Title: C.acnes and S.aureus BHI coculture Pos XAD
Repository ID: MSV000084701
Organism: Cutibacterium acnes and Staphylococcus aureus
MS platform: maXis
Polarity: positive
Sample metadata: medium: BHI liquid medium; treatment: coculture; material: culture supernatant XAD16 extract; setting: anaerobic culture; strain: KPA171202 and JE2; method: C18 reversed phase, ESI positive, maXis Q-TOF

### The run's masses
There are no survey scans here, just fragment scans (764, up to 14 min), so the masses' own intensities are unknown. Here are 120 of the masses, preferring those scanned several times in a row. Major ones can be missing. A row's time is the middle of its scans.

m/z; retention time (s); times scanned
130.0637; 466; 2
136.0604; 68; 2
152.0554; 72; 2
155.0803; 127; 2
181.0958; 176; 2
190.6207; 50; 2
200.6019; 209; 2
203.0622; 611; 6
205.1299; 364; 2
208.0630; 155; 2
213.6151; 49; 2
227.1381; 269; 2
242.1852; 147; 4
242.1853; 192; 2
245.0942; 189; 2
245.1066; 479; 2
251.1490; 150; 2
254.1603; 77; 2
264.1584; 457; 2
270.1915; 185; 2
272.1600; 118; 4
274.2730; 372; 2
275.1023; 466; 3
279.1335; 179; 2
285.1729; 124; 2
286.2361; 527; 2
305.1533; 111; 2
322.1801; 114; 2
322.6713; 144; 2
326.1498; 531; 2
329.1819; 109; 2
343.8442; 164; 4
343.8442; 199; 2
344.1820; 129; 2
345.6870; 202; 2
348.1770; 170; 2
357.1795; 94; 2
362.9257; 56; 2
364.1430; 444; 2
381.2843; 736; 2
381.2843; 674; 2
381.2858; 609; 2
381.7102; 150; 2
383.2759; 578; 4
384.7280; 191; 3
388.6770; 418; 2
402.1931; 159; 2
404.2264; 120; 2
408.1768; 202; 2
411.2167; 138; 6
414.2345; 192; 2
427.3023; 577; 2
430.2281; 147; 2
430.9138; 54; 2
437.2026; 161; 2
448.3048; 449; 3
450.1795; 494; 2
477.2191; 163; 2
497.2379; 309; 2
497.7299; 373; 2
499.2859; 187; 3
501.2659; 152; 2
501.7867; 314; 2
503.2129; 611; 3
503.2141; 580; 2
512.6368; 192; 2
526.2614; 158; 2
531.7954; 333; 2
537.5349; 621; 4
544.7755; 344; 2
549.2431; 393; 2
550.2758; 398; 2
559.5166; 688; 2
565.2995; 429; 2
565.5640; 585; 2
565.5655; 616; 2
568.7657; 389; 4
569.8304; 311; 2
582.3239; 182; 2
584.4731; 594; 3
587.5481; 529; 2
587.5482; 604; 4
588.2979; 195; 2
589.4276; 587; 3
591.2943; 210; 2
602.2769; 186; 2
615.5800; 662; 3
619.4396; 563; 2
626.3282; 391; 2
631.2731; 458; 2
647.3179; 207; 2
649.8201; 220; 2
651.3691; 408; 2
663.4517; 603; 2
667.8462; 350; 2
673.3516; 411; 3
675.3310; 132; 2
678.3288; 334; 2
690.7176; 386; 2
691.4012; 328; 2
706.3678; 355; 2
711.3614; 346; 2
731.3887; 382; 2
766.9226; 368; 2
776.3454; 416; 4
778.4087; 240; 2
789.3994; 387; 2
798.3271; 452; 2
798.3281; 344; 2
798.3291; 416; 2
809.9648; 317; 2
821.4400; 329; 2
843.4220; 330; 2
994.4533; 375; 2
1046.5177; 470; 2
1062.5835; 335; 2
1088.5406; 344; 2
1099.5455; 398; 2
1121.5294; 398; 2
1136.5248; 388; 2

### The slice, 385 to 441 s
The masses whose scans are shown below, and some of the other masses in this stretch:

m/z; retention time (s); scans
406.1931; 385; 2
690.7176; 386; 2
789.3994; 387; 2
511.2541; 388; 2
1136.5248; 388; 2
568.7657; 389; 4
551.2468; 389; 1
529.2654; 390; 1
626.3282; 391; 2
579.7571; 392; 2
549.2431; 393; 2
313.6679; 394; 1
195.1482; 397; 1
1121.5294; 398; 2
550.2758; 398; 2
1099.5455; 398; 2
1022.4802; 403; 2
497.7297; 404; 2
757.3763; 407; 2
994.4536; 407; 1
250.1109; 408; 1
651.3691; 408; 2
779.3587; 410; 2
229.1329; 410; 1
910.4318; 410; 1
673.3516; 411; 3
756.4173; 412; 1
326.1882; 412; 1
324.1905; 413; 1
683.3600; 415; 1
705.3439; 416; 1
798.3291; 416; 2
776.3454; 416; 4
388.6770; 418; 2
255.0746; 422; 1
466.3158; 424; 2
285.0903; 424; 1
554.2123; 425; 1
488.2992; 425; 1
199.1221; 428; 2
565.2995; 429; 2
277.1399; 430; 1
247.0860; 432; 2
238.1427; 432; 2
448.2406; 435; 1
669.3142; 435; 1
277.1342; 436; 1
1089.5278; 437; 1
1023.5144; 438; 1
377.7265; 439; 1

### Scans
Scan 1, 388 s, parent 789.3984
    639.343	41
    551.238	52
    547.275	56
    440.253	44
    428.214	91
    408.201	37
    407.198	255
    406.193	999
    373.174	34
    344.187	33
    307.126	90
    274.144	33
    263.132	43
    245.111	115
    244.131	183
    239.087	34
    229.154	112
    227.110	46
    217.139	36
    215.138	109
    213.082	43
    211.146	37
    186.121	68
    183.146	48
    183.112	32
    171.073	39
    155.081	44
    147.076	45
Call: Ion C36H58N6NaO12+, likely [2M+Na]+ of C18H29N3O6; structure open. This ion alone may not settle the call.

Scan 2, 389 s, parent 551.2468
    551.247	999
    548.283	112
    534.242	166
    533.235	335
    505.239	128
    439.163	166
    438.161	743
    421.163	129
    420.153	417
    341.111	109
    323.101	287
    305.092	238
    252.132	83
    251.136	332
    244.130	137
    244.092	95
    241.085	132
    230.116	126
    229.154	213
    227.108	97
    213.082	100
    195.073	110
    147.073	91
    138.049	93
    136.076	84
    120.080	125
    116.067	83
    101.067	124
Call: Neutral losses: H2O to 533.235, CH2O2 to 505.239. Small ions: 120.080 C8H10N+. Often a marker: 120.080 (phenylalanine immonium); isomers are possible.

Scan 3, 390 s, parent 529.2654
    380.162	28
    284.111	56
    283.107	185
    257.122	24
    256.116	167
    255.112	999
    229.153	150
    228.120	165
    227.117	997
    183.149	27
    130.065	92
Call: Best ion formula, uncertain: C27H37N4O7+. This ion alone may not settle the call.

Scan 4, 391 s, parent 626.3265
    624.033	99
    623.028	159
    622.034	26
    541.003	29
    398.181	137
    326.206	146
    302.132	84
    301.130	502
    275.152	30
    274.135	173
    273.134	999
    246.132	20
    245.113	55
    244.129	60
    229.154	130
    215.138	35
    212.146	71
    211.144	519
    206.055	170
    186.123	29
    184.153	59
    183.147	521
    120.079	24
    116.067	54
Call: Fragments: 301.130 C20H17N2O+, 273.134 C19H17N2+, 211.144 C11H19N2O2+, 183.147 C10H19N2O+. Ion C31H44N7O7+, likely [M+H]+ of C31H43N7O7; structure open.

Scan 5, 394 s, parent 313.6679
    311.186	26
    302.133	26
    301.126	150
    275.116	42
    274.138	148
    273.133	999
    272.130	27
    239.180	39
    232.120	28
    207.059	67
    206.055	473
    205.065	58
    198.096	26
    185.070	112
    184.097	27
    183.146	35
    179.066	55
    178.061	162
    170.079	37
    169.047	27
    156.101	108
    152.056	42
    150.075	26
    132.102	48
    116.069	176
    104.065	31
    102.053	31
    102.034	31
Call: Unassigned.

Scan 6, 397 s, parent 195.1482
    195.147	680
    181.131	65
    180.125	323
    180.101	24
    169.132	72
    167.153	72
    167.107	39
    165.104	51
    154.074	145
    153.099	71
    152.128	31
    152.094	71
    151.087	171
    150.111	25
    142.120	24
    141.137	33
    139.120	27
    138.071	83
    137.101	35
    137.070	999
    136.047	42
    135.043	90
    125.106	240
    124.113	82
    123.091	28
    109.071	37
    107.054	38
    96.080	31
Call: Ion formula C11H19N2O+; adduct and structure open. A better scan would help confirm this.

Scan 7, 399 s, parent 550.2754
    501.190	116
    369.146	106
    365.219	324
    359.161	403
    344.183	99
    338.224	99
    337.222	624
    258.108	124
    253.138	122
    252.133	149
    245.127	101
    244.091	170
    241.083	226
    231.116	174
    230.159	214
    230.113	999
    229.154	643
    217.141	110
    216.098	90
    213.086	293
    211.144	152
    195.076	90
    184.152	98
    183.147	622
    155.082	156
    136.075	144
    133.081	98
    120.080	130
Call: Small ions: 136.075 C8H10NO+, 120.080 C8H10N+.

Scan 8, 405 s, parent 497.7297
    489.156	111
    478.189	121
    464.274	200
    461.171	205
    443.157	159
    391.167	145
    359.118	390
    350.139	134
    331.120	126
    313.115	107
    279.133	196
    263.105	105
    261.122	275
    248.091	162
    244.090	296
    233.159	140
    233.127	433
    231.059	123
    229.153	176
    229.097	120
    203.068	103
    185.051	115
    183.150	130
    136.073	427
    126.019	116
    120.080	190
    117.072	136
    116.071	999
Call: Small ions: 120.080 C8H10N+, 116.071 C5H10NO2+. Often a marker: 120.080 (phenylalanine immonium); isomers are possible.

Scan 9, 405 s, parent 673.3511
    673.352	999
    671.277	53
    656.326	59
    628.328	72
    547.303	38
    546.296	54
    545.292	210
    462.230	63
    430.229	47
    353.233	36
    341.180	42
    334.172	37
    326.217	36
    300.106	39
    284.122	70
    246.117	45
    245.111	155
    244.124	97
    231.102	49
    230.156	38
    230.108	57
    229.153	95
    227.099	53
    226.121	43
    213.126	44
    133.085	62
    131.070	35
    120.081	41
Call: Neutral losses: CH3NO to 628.328. Ion C31H50N6NaO9+, likely [M+Na]+ of C31H50N6O9; structure open. A better scan would help confirm this.

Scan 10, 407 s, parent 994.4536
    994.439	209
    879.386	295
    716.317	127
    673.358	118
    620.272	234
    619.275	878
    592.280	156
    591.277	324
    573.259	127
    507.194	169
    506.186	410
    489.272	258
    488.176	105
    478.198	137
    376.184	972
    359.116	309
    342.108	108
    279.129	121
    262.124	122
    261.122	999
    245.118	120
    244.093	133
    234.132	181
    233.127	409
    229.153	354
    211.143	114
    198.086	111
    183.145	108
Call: Assigned ions: 261.122 C14H17N2O3+, 244.093 C10H10N7O+, 233.127 C13H17N2O2+, 229.153 C11H21N2O3+. Best ion formula, uncertain: C47H64N9O15+.

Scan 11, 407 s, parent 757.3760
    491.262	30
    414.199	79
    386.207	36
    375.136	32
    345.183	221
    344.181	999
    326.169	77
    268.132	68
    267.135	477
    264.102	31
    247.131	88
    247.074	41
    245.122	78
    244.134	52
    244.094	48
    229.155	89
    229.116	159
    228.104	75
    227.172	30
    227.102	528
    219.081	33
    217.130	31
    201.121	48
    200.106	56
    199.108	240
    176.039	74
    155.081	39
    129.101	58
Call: Assigned product ions: 267.135 C18H19O2+, 229.116 C10H17N2O4+, 227.102 C11H11N6+. Best ion formula, uncertain: C37H53N6O11+.

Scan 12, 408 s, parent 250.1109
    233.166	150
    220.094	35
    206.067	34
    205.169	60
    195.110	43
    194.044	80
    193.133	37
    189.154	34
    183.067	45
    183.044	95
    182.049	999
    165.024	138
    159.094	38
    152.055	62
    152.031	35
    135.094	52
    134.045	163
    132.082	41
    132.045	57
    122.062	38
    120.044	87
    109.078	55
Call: Ion C11H16N5S+, likely [M+H]+ of C11H15N5S; structure open. Likely class: Imidazopyrimidines. A better scan would help confirm this.
Ranked candidates for C11H15N5S [M+H]+:
- N-(3-methylbut-2-enyl)-2-methylsulfanyl-7H-purin-6-amine, CSc1nc(NCC=C(C)C)c2[nH]cnc2n1: 28%
- none of these: 72%

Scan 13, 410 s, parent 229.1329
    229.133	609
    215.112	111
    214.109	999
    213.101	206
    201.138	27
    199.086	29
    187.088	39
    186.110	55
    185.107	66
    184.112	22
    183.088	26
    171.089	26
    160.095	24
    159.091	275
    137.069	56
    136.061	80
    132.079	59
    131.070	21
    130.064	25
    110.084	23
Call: Fragment formulas: 213.101 C13H13N2O+, 185.107 C12H13N2+, 159.091 C10H11N2+, 132.079 C9H10N+. [M+H]+ of C14H16N2O, probably Aureusimine B, CC(C)c1ncc(Cc2ccccc2)[nH]c1=O. Likely class: Diazines.
Ranked candidates for C14H16N2O [M+H]+:
- Aureusimine B, CC(C)c1ncc(Cc2ccccc2)[nH]c1=O: 72%
- none of these: 28%

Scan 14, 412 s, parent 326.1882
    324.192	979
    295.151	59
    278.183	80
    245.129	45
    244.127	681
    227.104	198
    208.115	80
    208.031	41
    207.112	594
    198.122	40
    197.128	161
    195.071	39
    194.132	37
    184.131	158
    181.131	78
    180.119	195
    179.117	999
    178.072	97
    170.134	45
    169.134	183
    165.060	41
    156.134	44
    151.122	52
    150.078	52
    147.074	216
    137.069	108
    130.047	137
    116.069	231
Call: Small ions: 151.122 C9H15N2+, 147.074 C5H11N2O3+, 116.069 C5H10NO2+.

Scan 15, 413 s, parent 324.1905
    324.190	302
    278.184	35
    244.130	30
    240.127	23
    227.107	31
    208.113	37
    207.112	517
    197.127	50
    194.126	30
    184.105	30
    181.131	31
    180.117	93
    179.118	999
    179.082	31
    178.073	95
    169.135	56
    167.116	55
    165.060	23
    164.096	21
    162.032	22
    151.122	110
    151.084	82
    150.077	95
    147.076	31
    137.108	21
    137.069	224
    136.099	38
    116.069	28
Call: Fragment formulas: 207.112 C11H15N2O2+, 137.069 C7H9N2O+. Ion C16H26N3O4+, likely [M+H]+ of C16H25N3O4; structure open.

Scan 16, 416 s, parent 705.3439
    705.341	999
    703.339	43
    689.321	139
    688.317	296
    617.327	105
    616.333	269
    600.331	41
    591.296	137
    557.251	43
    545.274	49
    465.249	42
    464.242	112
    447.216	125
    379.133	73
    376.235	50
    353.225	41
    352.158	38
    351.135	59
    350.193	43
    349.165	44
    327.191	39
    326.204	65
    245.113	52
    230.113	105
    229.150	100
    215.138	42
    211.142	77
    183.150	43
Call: Candidate ion formulas, none certain: C36H50N4NaO9+ 0.18; C38H49N4O9+ 0.10.

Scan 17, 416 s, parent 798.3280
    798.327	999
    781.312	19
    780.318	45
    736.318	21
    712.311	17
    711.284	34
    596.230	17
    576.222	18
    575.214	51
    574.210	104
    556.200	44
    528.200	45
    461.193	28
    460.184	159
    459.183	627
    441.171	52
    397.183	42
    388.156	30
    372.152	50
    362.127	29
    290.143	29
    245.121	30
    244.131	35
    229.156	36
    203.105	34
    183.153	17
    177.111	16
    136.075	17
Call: Ion C35H49N7NaO13+, likely [M+Na]+ of C35H49N7O13; structure open. This ion alone may not settle the call.

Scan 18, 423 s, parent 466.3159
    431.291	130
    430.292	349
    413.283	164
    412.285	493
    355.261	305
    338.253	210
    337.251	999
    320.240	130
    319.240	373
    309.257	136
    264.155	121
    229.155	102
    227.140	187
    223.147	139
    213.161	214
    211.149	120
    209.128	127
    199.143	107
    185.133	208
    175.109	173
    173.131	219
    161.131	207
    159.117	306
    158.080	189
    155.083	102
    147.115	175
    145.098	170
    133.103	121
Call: Losses: H4O2 (two waters) to 430.292. [M+H]+, C26H43NO6, CC(CCC(=O)NCC(=O)O)C1CCC2C3C(O)C(O)C4CC(O)CCC4(C)C3CCC12C, glycohyocholic acid [level 2]

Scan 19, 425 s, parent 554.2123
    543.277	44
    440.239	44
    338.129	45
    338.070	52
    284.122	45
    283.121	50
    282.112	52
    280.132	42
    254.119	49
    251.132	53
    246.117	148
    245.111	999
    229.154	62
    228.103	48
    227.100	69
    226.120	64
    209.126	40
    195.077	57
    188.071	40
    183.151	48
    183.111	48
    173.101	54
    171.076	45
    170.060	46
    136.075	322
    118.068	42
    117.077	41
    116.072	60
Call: Best ion formula, uncertain: C29H36N3O4S2+.

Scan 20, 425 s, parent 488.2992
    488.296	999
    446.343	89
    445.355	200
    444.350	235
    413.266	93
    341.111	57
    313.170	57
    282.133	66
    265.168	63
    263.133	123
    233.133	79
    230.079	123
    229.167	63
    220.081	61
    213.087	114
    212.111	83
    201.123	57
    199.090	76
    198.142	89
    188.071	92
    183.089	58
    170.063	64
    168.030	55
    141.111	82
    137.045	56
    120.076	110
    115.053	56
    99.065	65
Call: Comes out with scan 18, and the two masses fit one molecule, C26H43NO6, as [M+H]+ there and [M+Na]+ here. That would make the ion C26H43NNaO6+.

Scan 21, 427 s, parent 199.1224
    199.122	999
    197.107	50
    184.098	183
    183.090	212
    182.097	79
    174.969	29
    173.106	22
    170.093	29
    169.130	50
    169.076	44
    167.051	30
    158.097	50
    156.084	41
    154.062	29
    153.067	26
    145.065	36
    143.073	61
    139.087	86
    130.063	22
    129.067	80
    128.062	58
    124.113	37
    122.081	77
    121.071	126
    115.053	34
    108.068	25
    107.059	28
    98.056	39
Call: Ion formula C13H15N2+; adduct and structure open. A better scan would help confirm this.

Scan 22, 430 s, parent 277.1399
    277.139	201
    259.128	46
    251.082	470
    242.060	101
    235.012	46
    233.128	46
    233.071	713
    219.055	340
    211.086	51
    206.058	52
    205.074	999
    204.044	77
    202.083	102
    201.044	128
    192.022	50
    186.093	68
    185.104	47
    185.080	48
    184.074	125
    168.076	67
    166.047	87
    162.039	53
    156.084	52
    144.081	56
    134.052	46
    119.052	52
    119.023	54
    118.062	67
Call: Best ion formula, uncertain: C14H22NaO4+. This ion alone may not settle the call. Much of the strong signal is not assigned to this ion.

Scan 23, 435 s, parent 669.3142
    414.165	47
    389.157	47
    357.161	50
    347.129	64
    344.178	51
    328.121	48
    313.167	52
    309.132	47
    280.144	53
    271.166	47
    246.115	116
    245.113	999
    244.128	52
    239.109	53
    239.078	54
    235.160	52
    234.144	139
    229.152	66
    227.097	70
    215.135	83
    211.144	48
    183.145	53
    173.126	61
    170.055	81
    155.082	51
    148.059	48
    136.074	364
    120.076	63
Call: Best ion formula, uncertain: C39H45N2O8+.

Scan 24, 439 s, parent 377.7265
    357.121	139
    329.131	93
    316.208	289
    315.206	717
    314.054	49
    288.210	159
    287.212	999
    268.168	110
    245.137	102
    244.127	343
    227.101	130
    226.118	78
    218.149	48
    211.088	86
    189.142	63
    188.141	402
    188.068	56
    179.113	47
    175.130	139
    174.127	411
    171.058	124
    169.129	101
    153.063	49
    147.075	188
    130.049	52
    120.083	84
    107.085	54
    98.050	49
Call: Small ions: 174.127 C12H16N+, 147.075 C5H11N2O3+, 130.049 C5H8NO3+, 107.085 C8H11+.

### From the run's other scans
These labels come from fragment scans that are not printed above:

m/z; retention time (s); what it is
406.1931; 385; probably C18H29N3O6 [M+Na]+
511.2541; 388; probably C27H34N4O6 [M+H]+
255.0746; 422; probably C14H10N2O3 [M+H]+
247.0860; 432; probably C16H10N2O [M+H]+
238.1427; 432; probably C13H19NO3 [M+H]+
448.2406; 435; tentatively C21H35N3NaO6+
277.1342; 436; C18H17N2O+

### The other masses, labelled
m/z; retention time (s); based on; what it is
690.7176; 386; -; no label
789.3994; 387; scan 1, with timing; probably [2M+Na]+ of the molecule that gives 406.1931 (C18H29N3O6)
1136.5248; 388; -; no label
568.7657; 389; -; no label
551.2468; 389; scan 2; no label
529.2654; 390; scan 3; tentatively C27H37N4O7+
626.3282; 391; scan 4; probably C31H43N7O7 [M+H]+
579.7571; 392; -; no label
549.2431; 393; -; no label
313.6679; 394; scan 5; no label
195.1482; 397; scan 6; probably C11H19N2O+
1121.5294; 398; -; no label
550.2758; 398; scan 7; no label
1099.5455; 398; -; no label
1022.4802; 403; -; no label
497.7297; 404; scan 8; no label
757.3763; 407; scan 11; tentatively C37H53N6O11+
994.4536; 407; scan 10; tentatively C47H64N9O15+
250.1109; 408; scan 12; probably C11H15N5S [M+H]+
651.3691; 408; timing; probably [M+H]+ of the molecule that gives 673.3516 (C31H50N6O9)
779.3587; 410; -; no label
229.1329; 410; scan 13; likely Aureusimine B, C14H16N2O [M+H]+
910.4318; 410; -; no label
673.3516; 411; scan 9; probably C31H50N6O9 [M+Na]+
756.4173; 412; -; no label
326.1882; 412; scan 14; no label
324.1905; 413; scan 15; probably C16H25N3O4 [M+H]+
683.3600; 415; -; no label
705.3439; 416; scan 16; no label
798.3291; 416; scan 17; probably C35H49N7O13 [M+Na]+
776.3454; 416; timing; probably [M+H]+ of the molecule that gives 798.3291 (C35H49N7O13)
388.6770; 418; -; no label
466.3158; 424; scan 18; putatively glycohyocholic acid, C26H43NO6 [M+H]+
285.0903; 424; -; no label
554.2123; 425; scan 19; tentatively C29H36N3O4S2+
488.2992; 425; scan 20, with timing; probably [M+Na]+ of the molecule that gives 466.3158 (putatively glycohyocholic acid)
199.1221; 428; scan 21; probably C13H15N2+
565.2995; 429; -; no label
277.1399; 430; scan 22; tentatively C14H22NaO4+ (the spectrum may be mixed)
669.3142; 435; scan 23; tentatively C39H45N2O8+
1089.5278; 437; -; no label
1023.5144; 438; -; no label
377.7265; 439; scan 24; no label

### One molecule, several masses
- At 385 s, 2 masses probably come from one molecule, C18H29N3O6: 406.1931 [M+Na]+ and 789.3994 [2M+Na]+.
- At 411 s, 2 masses probably come from one molecule, C31H50N6O9: 673.3516 [M+Na]+ and 651.3691 [M+H]+.
- At 416 s, 2 masses probably come from one molecule, C35H49N7O13: 798.3291 [M+Na]+ and 776.3454 [M+H]+.
- At 424 s, 2 masses probably come from one molecule, putatively glycohyocholic acid (C26H43NO6): 466.3158 [M+H]+ and 488.2992 [M+Na]+.